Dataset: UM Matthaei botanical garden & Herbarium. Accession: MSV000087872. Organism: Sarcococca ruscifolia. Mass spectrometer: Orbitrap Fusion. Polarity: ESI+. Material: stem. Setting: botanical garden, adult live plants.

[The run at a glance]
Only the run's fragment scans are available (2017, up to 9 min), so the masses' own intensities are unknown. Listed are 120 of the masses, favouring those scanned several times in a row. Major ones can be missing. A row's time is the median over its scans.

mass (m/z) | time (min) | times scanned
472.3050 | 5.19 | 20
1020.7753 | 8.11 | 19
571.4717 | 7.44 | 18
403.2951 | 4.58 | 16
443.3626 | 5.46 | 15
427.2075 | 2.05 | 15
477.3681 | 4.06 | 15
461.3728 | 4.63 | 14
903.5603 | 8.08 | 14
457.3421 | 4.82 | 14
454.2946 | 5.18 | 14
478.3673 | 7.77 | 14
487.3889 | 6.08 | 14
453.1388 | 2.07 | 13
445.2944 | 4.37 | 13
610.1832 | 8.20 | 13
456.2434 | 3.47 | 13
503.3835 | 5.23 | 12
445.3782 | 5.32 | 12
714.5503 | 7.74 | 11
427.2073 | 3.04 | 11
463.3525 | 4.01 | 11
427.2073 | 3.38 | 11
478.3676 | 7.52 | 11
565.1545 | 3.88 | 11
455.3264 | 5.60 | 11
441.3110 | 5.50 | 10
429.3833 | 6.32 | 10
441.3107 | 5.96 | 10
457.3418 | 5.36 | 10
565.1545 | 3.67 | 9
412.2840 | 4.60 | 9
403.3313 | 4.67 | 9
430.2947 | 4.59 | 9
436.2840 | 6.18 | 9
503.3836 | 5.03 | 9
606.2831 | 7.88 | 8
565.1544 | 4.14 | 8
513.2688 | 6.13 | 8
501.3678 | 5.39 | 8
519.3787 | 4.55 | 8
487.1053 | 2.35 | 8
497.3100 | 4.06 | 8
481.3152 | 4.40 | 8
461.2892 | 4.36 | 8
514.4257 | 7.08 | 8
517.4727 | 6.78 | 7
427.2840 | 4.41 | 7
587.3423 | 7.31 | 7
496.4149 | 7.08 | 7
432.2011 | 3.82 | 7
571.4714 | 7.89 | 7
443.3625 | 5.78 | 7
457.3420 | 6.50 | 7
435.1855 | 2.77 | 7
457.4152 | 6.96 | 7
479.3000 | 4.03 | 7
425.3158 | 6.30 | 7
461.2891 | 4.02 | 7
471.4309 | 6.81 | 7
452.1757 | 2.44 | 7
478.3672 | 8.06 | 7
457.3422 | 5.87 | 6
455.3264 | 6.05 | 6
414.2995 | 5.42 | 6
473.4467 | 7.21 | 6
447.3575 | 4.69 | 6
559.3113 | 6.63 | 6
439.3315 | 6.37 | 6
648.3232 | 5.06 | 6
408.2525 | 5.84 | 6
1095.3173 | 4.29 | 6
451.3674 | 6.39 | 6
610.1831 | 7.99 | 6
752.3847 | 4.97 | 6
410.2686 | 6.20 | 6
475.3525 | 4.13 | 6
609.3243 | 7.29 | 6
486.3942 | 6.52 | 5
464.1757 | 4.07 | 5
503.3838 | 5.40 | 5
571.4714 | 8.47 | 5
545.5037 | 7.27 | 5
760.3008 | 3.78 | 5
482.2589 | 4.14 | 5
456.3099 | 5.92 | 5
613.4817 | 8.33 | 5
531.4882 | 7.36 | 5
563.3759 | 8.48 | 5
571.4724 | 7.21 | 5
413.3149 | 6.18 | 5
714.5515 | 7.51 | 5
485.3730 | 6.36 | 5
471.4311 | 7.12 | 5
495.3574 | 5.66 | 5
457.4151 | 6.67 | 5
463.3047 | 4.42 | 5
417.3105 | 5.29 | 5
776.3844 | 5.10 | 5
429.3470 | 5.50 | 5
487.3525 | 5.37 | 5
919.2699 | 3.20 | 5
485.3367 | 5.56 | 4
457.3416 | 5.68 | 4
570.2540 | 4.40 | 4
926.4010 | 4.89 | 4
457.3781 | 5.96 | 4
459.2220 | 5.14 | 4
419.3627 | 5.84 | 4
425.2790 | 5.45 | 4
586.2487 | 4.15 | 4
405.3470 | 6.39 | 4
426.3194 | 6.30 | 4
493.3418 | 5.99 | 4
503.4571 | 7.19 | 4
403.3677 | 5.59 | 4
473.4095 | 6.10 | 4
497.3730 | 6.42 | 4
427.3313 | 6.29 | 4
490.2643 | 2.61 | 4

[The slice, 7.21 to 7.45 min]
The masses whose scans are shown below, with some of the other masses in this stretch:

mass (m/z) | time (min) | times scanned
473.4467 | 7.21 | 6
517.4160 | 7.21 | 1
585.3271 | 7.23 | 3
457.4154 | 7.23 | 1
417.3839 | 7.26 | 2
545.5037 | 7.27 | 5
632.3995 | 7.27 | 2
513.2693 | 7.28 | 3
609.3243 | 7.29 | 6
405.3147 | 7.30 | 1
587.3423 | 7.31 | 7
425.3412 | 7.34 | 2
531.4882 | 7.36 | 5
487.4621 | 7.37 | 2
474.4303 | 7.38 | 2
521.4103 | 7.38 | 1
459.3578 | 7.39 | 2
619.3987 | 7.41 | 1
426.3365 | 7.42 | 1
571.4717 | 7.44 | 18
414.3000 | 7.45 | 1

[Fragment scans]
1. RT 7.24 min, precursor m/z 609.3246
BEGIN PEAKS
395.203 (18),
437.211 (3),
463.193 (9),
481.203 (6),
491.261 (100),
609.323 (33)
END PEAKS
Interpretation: Ion formula C30H50NaO11+; adduct and structure open. This ion alone may not settle the call.
Annotated peaks:
  395.203 = C19H32NaO7+
  463.193 = C22H32NaO9+
  481.203 = C22H34NaO10+
  491.261 = C25H40NaO8+
  609.323 = C30H50NaO11+ precursor

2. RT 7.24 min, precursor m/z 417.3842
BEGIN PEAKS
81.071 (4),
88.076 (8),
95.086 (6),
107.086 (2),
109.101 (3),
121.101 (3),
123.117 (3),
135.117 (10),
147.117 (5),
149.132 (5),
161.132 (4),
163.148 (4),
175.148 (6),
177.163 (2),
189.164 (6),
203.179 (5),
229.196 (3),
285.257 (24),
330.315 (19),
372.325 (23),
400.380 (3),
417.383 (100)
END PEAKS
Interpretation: Ion formula C27H49N2O+; adduct and structure open. Likely class: Steroids and steroid derivatives.
Annotated peaks:
  81.071 = C6H9+
  88.076 = C4H10NO+
  95.086 = C7H11+
  107.086 = C8H11+
  109.101 = C8H13+
  121.101 = C9H13+
  123.117 = C9H15+
  135.117 = C10H15+
  147.117 = C11H15+
  149.132 = C11H17+
  161.132 = C12H17+
  163.148 = C12H19+
  175.148 = C13H19+
  177.163 = C13H21+
  189.164 = C14H21+
  203.179 = C15H23+
  229.196 = C17H25+
  285.257 = C21H33+
  330.315 = C23H40N+ (C4H9NO lost)
  372.325 = C25H42NO+ (C2H7N lost)
  417.383 = C27H49N2O+ precursor

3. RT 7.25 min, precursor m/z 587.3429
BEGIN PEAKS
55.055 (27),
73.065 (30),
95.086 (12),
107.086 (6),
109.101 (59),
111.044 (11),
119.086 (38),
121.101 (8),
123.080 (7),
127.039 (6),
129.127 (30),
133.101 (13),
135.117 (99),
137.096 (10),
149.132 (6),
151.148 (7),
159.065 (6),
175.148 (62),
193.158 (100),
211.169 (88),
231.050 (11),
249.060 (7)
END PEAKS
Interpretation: Ion formula C30H51O11+; adduct and structure open.
Annotated peaks:
  55.055 = C4H7+
  73.065 = C4H9O+
  95.086 = C7H11+
  107.086 = C8H11+
  109.101 = C8H13+
  111.044 = C6H7O2+
  119.086 = C9H11+
  121.101 = C9H13+
  123.080 = C8H11O+
  127.039 = C6H7O3+
  129.127 = C8H17O+
  133.101 = C10H13+
  135.117 = C10H15+
  137.096 = C9H13O+
  149.132 = C11H17+
  151.148 = C11H19+
  159.065 = C7H11O4+
  175.148 = C13H19+
  193.158 = C13H21O+
  211.169 = C13H23O2+
  231.050 = C9H11O7+
  249.060 = C9H13O8+

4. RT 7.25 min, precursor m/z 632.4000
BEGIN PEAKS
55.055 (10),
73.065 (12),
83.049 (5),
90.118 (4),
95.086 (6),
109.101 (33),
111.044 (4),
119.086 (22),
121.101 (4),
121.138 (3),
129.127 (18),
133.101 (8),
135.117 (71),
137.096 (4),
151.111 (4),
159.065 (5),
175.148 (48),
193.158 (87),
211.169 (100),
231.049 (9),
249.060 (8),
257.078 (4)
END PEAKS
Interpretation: Ranked ion formulas (unconfirmed): C32H58NO11+, score 0.68. Assuming C32H58NO11+: fragment formulas: 249.060 C9H13O8+, 231.049 C9H11O7+, 211.169 C13H23O2+, 193.158 C13H21O+, 175.148 C13H19+, 159.065 C7H11O4+, 137.096 C9H13O+, 135.117 C10H15+, 133.101 C10H13+, 129.127 C8H17O+, 119.086 C9H11+, 111.044 C6H7O2+, 109.101 C8H13+, 95.086 C7H11+, 83.049 C5H7O+, 73.065 C4H9O+, 55.055 C4H7+.

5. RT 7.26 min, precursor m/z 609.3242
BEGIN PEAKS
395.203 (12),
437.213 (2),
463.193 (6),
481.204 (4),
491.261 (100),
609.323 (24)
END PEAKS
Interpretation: Ion formula C30H50NaO11+; adduct and structure open. This ion alone may not settle the call.
Annotated peaks:
  395.203 = C19H32NaO7+
  463.193 = C22H32NaO9+
  481.204 = C22H34NaO10+
  491.261 = C25H40NaO8+
  609.323 = C30H50NaO11+ precursor

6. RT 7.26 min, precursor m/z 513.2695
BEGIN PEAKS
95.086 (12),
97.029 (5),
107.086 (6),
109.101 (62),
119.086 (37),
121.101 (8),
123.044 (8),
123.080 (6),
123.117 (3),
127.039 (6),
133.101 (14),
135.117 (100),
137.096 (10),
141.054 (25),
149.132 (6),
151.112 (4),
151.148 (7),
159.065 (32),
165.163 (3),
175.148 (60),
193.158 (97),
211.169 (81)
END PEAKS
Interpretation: Ranked ion formulas (unconfirmed): C26H41O10+, score 0.54. Assuming C26H41O10+: assigned ions: 211.169 C13H23O2+, 193.158 C13H21O+, 175.148 C13H19+, 159.065 C7H11O4+, 151.148 C11H19+, 151.112 C10H15O+, 149.132 C11H17+, 141.054 C7H9O3+, 137.096 C9H13O+, 135.117 C10H15+, 133.101 C10H13+, 127.039 C6H7O3+, 123.080 C8H11O+, 123.044 C7H7O2+, 121.101 C9H13+, 119.086 C9H11+, 109.101 C8H13+, 107.086 C8H11+, 97.029 C5H5O2+, 95.086 C7H11+.

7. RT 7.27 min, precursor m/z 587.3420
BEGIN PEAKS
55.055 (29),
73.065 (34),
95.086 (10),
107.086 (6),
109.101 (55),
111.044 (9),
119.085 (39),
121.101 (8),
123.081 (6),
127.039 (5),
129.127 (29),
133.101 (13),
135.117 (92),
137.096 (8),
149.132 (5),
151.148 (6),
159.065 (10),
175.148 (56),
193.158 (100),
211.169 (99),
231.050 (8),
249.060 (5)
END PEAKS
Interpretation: Ion formula C30H51O11+; adduct and structure open.
Annotated peaks:
  55.055 = C4H7+
  73.065 = C4H9O+
  95.086 = C7H11+
  107.086 = C8H11+
  109.101 = C8H13+
  111.044 = C6H7O2+
  119.085 = C9H11+
  121.101 = C9H13+
  123.081 = C8H11O+
  127.039 = C6H7O3+
  129.127 = C8H17O+
  133.101 = C10H13+
  135.117 = C10H15+
  137.096 = C9H13O+
  149.132 = C11H17+
  151.148 = C11H19+
  159.065 = C7H11O4+
  175.148 = C13H19+
  193.158 = C13H21O+
  211.169 = C13H23O2+
  231.050 = C9H11O7+
  249.060 = C9H13O8+

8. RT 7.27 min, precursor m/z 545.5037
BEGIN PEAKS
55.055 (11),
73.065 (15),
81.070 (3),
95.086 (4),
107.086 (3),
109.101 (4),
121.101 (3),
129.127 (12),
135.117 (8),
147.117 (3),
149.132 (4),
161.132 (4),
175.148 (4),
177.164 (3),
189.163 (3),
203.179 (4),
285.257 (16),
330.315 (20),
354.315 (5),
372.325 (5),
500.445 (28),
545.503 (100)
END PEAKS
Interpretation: Precursor loses C2H7N to 500.445. Ranked ion formulas (unconfirmed): C35H65N2O2+, score 0.51. If right, neutral C35H64N2O2, [M+H]+. Assuming C35H65N2O2+: fragments: 500.445 C33H58NO2+, 372.325 C25H42NO+, 330.315 C23H40N+, 285.257 C21H33+, 203.179 C15H23+, 189.163 C14H21+, 177.164 C13H21+, 175.148 C13H19+, 161.132 C12H17+, 149.132 C11H17+, 147.117 C11H15+, 135.117 C10H15+, 129.127 C8H17O+, 121.101 C9H13+, 109.101 C8H13+, 107.086 C8H11+, 95.086 C7H11+, 81.070 C6H9+, 73.065 C4H9O+, 55.055 C4H7+.

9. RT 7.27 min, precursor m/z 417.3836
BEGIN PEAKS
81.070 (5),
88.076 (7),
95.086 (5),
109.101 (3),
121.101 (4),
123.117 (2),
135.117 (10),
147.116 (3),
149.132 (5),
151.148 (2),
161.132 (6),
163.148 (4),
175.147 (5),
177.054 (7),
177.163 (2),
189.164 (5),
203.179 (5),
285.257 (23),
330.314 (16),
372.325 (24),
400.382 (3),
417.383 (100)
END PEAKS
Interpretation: Ion formula C27H49N2O+; adduct and structure open. Likely class: Steroids and steroid derivatives.
Annotated peaks:
  81.070 = C6H9+
  88.076 = C4H10NO+
  95.086 = C7H11+
  109.101 = C8H13+
  121.101 = C9H13+
  123.117 = C9H15+
  135.117 = C10H15+
  147.116 = C11H15+
  149.132 = C11H17+
  151.148 = C11H19+
  161.132 = C12H17+
  163.148 = C12H19+
  175.147 = C13H19+
  177.163 = C13H21+
  189.164 = C14H21+
  203.179 = C15H23+
  285.257 = C21H33+
  330.314 = C23H40N+ (C4H9NO lost)
  372.325 = C25H42NO+ (C2H7N lost)
  417.383 = C27H49N2O+ precursor

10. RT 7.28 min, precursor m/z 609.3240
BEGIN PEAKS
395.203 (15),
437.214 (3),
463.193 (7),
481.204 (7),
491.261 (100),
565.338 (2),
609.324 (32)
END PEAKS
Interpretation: Ion formula C30H50NaO11+; adduct and structure open. This ion alone may not settle the call.
Annotated peaks:
  395.203 = C19H32NaO7+
  463.193 = C22H32NaO9+
  481.204 = C22H34NaO10+
  491.261 = C25H40NaO8+
  609.324 = C30H50NaO11+ precursor

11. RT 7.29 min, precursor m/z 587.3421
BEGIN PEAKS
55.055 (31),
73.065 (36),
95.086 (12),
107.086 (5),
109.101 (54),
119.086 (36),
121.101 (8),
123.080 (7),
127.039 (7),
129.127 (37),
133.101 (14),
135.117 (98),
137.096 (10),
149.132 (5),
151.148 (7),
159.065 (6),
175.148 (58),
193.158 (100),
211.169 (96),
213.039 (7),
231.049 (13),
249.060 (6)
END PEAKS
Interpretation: Ion formula C30H51O11+; adduct and structure open.
Annotated peaks:
  55.055 = C4H7+
  73.065 = C4H9O+
  95.086 = C7H11+
  107.086 = C8H11+
  109.101 = C8H13+
  119.086 = C9H11+
  121.101 = C9H13+
  123.080 = C8H11O+
  127.039 = C6H7O3+
  129.127 = C8H17O+
  133.101 = C10H13+
  135.117 = C10H15+
  137.096 = C9H13O+
  149.132 = C11H17+
  151.148 = C11H19+
  159.065 = C7H11O4+
  175.148 = C13H19+
  193.158 = C13H21O+
  211.169 = C13H23O2+
  213.039 = C9H9O6+
  231.049 = C9H11O7+
  249.060 = C9H13O8+

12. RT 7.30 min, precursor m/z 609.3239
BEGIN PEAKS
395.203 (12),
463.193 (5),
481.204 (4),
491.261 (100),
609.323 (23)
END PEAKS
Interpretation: Ion formula C30H50NaO11+; adduct and structure open. This ion alone may not settle the call.
Annotated peaks:
  395.203 = C19H32NaO7+
  463.193 = C22H32NaO9+
  481.204 = C22H34NaO10+
  491.261 = C25H40NaO8+
  609.323 = C30H50NaO11+ precursor

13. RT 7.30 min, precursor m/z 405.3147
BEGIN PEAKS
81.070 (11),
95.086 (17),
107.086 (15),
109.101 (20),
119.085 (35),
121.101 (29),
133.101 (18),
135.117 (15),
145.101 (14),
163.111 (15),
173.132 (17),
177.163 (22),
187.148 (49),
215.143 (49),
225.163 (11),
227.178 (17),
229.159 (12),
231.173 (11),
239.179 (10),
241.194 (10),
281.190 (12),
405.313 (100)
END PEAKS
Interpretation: Ion formula probably C29H41O+.
Annotated peaks:
  81.070 = C6H9+
  95.086 = C7H11+
  107.086 = C8H11+
  109.101 = C8H13+
  119.085 = C9H11+
  121.101 = C9H13+
  133.101 = C10H13+
  135.117 = C10H15+
  145.101 = C11H13+
  163.111 = C11H15O+
  173.132 = C13H17+
  177.163 = C13H21+
  187.148 = C14H19+
  215.143 = C15H19O+
  225.163 = C17H21+
  227.178 = C17H23+
  229.159 = C16H21O+
  231.173 = C16H23O+
  239.179 = C18H23+
  241.194 = C18H25+
  281.190 = C20H25O+
  405.313 = C29H41O+ precursor

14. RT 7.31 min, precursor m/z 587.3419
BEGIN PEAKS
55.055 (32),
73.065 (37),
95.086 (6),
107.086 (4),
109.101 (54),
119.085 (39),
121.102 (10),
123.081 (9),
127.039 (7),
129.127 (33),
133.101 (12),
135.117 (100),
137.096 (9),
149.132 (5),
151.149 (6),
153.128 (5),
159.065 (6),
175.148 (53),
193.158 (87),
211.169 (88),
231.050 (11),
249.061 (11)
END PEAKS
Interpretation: Ion formula C30H51O11+; adduct and structure open.
Annotated peaks:
  55.055 = C4H7+
  73.065 = C4H9O+
  95.086 = C7H11+
  107.086 = C8H11+
  109.101 = C8H13+
  119.085 = C9H11+
  121.102 = C9H13+
  123.081 = C8H11O+
  127.039 = C6H7O3+
  129.127 = C8H17O+
  133.101 = C10H13+
  135.117 = C10H15+
  137.096 = C9H13O+
  149.132 = C11H17+
  151.149 = C11H19+
  159.065 = C7H11O4+
  175.148 = C13H19+
  193.158 = C13H21O+
  211.169 = C13H23O2+
  231.050 = C9H11O7+
  249.061 = C9H13O8+

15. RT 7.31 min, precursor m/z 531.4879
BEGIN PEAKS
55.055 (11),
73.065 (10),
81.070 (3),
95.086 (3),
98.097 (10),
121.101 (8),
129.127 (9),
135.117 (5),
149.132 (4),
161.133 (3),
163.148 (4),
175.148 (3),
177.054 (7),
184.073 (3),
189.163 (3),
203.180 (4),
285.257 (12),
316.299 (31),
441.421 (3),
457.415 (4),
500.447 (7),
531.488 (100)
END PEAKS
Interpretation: Ion formula probably C34H63N2O2+.
Annotated peaks:
  55.055 = C4H7+
  73.065 = C4H9O+
  81.070 = C6H9+
  95.086 = C7H11+
  98.097 = C6H12N+
  121.101 = C9H13+
  129.127 = C8H17O+
  135.117 = C10H15+
  149.132 = C11H17+
  161.133 = C12H17+
  163.148 = C12H19+
  175.148 = C13H19+
  189.163 = C14H21+
  203.180 = C15H23+
  285.257 = C21H33+
  316.299 = C22H38N+
  441.421 = C30H53N2+ (C4H10O2 lost)
  457.415 = C30H53N2O+ (C4H10O lost)
  500.447 = C33H58NO2+ (CH5N lost)
  531.488 = C34H63N2O2+ precursor

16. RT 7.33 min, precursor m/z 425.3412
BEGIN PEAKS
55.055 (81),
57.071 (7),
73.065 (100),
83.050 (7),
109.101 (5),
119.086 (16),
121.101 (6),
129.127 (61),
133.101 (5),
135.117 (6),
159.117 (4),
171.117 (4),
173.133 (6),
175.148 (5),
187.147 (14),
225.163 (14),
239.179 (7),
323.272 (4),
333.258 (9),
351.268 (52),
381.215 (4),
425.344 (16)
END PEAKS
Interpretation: Ion formula probably C29H45O2+.
Annotated peaks:
  55.055 = C4H7+
  57.071 = C4H9+
  73.065 = C4H9O+
  83.050 = C5H7O+
  109.101 = C8H13+
  119.086 = C9H11+
  121.101 = C9H13+
  129.127 = C8H17O+
  133.101 = C10H13+
  135.117 = C10H15+
  159.117 = C12H15+
  171.117 = C13H15+
  173.133 = C13H17+
  175.148 = C13H19+
  187.147 = C14H19+
  225.163 = C17H21+
  239.179 = C18H23+
  351.268 = C25H35O+ (C4H10O lost)
  425.344 = C29H45O2+ precursor

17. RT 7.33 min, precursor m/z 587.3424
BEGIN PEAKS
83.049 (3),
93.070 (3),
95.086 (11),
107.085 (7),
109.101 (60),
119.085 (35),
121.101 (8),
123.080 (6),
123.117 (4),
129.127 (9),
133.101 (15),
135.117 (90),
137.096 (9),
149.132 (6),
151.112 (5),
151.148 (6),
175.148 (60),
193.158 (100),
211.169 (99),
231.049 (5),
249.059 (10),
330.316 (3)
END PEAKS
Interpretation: Ion formula C30H51O11+; adduct and structure open.
Annotated peaks:
  95.086 = C7H11+
  107.085 = C8H11+
  109.101 = C8H13+
  119.085 = C9H11+
  121.101 = C9H13+
  123.080 = C8H11O+
  129.127 = C8H17O+
  133.101 = C10H13+
  135.117 = C10H15+
  137.096 = C9H13O+
  149.132 = C11H17+
  151.112 = C10H15O+
  151.148 = C11H19+
  175.148 = C13H19+
  193.158 = C13H21O+
  211.169 = C13H23O2+
  231.049 = C9H11O7+

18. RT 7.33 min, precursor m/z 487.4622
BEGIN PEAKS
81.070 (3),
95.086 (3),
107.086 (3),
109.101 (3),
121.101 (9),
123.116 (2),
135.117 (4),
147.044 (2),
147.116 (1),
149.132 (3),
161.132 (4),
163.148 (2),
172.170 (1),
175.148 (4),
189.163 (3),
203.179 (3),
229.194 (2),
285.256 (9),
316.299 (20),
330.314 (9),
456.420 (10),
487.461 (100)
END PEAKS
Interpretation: Precursor loses CH5N to 456.420. Small ions: 172.170 C10H22NO+, 163.148 C12H19+, 161.132 C12H17+, 149.132 C11H17+, 147.116 C11H15+, 135.117 C10H15+, 123.116 C9H15+, 121.101 C9H13+, 109.101 C8H13+, 107.086 C8H11+, 95.086 C7H11+. Ranked ion formulas (unconfirmed): C32H59N2O+, score 0.21.

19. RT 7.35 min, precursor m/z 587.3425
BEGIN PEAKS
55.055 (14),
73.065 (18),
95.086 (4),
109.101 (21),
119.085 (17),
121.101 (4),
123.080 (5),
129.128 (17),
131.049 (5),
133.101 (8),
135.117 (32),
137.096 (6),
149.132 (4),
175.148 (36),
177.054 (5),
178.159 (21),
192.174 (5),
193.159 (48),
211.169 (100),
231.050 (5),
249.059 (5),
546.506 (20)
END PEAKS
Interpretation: Ion formula C30H51O11+; adduct and structure open.
Annotated peaks:
  55.055 = C4H7+
  73.065 = C4H9O+
  95.086 = C7H11+
  109.101 = C8H13+
  119.085 = C9H11+
  121.101 = C9H13+
  123.080 = C8H11O+
  129.128 = C8H17O+
  131.049 = C9H7O+
  133.101 = C10H13+
  135.117 = C10H15+
  137.096 = C9H13O+
  175.148 = C13H19+
  177.054 = C10H9O3+
  193.159 = C13H21O+
  211.169 = C13H23O2+
  231.050 = C9H11O7+

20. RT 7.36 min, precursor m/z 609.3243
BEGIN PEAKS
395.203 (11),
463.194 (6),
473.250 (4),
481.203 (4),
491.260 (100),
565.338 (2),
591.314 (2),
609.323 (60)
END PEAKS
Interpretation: Ion formula C30H50NaO11+; adduct and structure open. This ion alone may not settle the call.
Annotated peaks:
  395.203 = C19H32NaO7+
  463.194 = C22H32NaO9+
  473.250 = C25H38NaO7+
  481.203 = C22H34NaO10+
  491.260 = C25H40NaO8+
  609.323 = C30H50NaO11+ precursor

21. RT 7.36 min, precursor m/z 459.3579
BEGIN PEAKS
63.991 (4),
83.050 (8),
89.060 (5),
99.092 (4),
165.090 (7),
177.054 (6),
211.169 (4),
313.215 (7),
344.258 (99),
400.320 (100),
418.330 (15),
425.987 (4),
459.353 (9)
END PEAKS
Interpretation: Ranked ion formulas (unconfirmed): C28H47N2O3+, score 0.77. If right, neutral C28H46N2O3, [M+H]+. Assuming C28H47N2O3+: fragments: 400.320 C26H42NO2+, 344.258 C22H34NO2+, 313.215 C21H29O2+, 211.169 C13H23O2+, 177.054 C10H9O3+, 165.090 C10H13O2+, 83.050 C5H7O+.

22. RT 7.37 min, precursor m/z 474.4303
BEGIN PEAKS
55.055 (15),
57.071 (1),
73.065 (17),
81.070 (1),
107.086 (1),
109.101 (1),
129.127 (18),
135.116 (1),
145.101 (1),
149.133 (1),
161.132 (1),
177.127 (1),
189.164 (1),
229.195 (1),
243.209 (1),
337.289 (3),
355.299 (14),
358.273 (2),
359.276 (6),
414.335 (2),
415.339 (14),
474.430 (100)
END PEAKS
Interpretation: Small ions: 161.132 C12H17+, 129.127 C8H17O+.

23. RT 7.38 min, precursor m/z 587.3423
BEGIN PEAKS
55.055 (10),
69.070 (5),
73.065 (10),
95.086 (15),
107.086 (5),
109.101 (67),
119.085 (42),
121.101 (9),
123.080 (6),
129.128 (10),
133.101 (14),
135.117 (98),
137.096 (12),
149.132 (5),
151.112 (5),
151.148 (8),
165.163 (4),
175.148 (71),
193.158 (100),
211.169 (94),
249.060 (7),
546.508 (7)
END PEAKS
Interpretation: Ion formula C30H51O11+; adduct and structure open.
Annotated peaks:
  55.055 = C4H7+
  69.070 = C5H9+
  73.065 = C4H9O+
  95.086 = C7H11+
  107.086 = C8H11+
  109.101 = C8H13+
  119.085 = C9H11+
  121.101 = C9H13+
  123.080 = C8H11O+
  129.128 = C8H17O+
  133.101 = C10H13+
  135.117 = C10H15+
  137.096 = C9H13O+
  149.132 = C11H17+
  151.112 = C10H15O+
  151.148 = C11H19+
  165.163 = C12H21+
  175.148 = C13H19+
  193.158 = C13H21O+
  211.169 = C13H23O2+
  249.060 = C9H13O8+

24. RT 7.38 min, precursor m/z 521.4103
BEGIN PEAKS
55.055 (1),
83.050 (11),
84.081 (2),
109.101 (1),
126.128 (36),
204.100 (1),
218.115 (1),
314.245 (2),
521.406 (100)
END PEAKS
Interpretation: Small ions: 126.128 C8H16N+, 84.081 C5H10N+, 83.050 C5H7O+. Ranked ion formulas (unconfirmed): C34H53N2O2+, score 0.33.

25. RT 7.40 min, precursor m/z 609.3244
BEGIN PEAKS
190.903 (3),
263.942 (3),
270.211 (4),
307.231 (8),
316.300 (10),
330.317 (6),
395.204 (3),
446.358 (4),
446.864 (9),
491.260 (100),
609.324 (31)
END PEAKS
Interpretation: Ion formula C30H50NaO11+; adduct and structure open. This ion alone may not settle the call.
Annotated peaks:
  491.260 = C25H40NaO8+
  609.324 = C30H50NaO11+ precursor

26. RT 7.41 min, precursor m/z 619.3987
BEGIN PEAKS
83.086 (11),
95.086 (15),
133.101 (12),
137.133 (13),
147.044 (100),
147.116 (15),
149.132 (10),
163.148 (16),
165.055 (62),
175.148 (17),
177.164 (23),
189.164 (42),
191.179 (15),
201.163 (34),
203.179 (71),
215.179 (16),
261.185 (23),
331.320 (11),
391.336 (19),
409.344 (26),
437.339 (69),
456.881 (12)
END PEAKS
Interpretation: Tentatively 3-O-cis-Coumaroylmaslinic acid, CC1(C)CCC2(C(=O)O)CCC3(C)C(=CCC4C5(C)CC(O)C(OC(=O)C=Cc6ccc(O)cc6)C(C)(C)C5CCC43C)C2C1 or a related isomer (C39H54O6, [M+H]+). Likely class: Prenol lipids.
Annotated peaks:
  83.086 = C6H11+
  95.086 = C7H11+
  133.101 = C10H13+
  137.133 = C10H17+
  147.044 = C9H7O2+
  147.116 = C11H15+
  149.132 = C11H17+
  163.148 = C12H19+
  165.055 = C9H9O3+
  175.148 = C13H19+
  177.164 = C13H21+
  189.164 = C14H21+
  191.179 = C14H23+
  201.163 = C15H21+
  203.179 = C15H23+
  215.179 = C16H23+
  261.185 = C17H25O2+
  331.320 = C20H43O3+
  391.336 = C29H43+
Structure candidates for C39H54O6 [M+H]+, most likely first:
  3-O-cis-Coumaroylmaslinic acid, CC1(C)CCC2(C(=O)O)CCC3(C)C(=CCC4C5(C)CC(O)C(OC(=O)C=Cc6ccc(O)cc6)C(C)(C)C5CCC43C)C2C1: 0.17
  CC1CCC2(C(=O)O)CCC3(C)C(=CCC4C5(C)CC(O)C(OC(=O)C=Cc6ccc(O)cc6)C(C)(C)C5CCC43C)C2C1C: 0.09
  not listed: 0.74

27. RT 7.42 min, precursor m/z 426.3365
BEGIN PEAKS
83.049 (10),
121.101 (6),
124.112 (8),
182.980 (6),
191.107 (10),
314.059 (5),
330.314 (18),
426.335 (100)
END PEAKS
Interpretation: Ion formula probably C28H44NO2+.
Annotated peaks:
  83.049 = C5H7O+
  121.101 = C9H13+
  124.112 = C8H14N+
  191.107 = C12H15O2+
  426.335 = C28H44NO2+ precursor

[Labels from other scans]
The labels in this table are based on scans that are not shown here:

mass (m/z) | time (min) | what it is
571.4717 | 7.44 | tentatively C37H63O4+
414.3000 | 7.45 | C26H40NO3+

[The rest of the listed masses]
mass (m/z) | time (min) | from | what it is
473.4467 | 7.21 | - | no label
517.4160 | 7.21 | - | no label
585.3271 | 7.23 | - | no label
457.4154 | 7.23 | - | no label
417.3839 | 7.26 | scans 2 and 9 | C27H49N2O+
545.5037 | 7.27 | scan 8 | no label
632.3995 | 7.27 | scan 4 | no label
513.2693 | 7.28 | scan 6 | no label
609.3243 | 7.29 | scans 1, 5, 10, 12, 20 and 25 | probably C30H50NaO11+
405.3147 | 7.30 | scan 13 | tentatively C29H41O+
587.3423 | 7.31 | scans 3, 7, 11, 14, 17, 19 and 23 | C30H51O11+
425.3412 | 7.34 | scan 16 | tentatively C29H45O2+
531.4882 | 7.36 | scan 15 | tentatively C34H63N2O2+
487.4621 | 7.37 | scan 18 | no label
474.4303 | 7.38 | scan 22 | no label
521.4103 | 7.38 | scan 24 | no label
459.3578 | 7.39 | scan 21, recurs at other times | no label (perhaps background, or a peak's tail)
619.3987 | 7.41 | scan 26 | tentatively 3-O-cis-Coumaroylmaslinic acid or an isomer, C39H54O6 [M+H]+
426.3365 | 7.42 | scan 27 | tentatively C28H44NO2+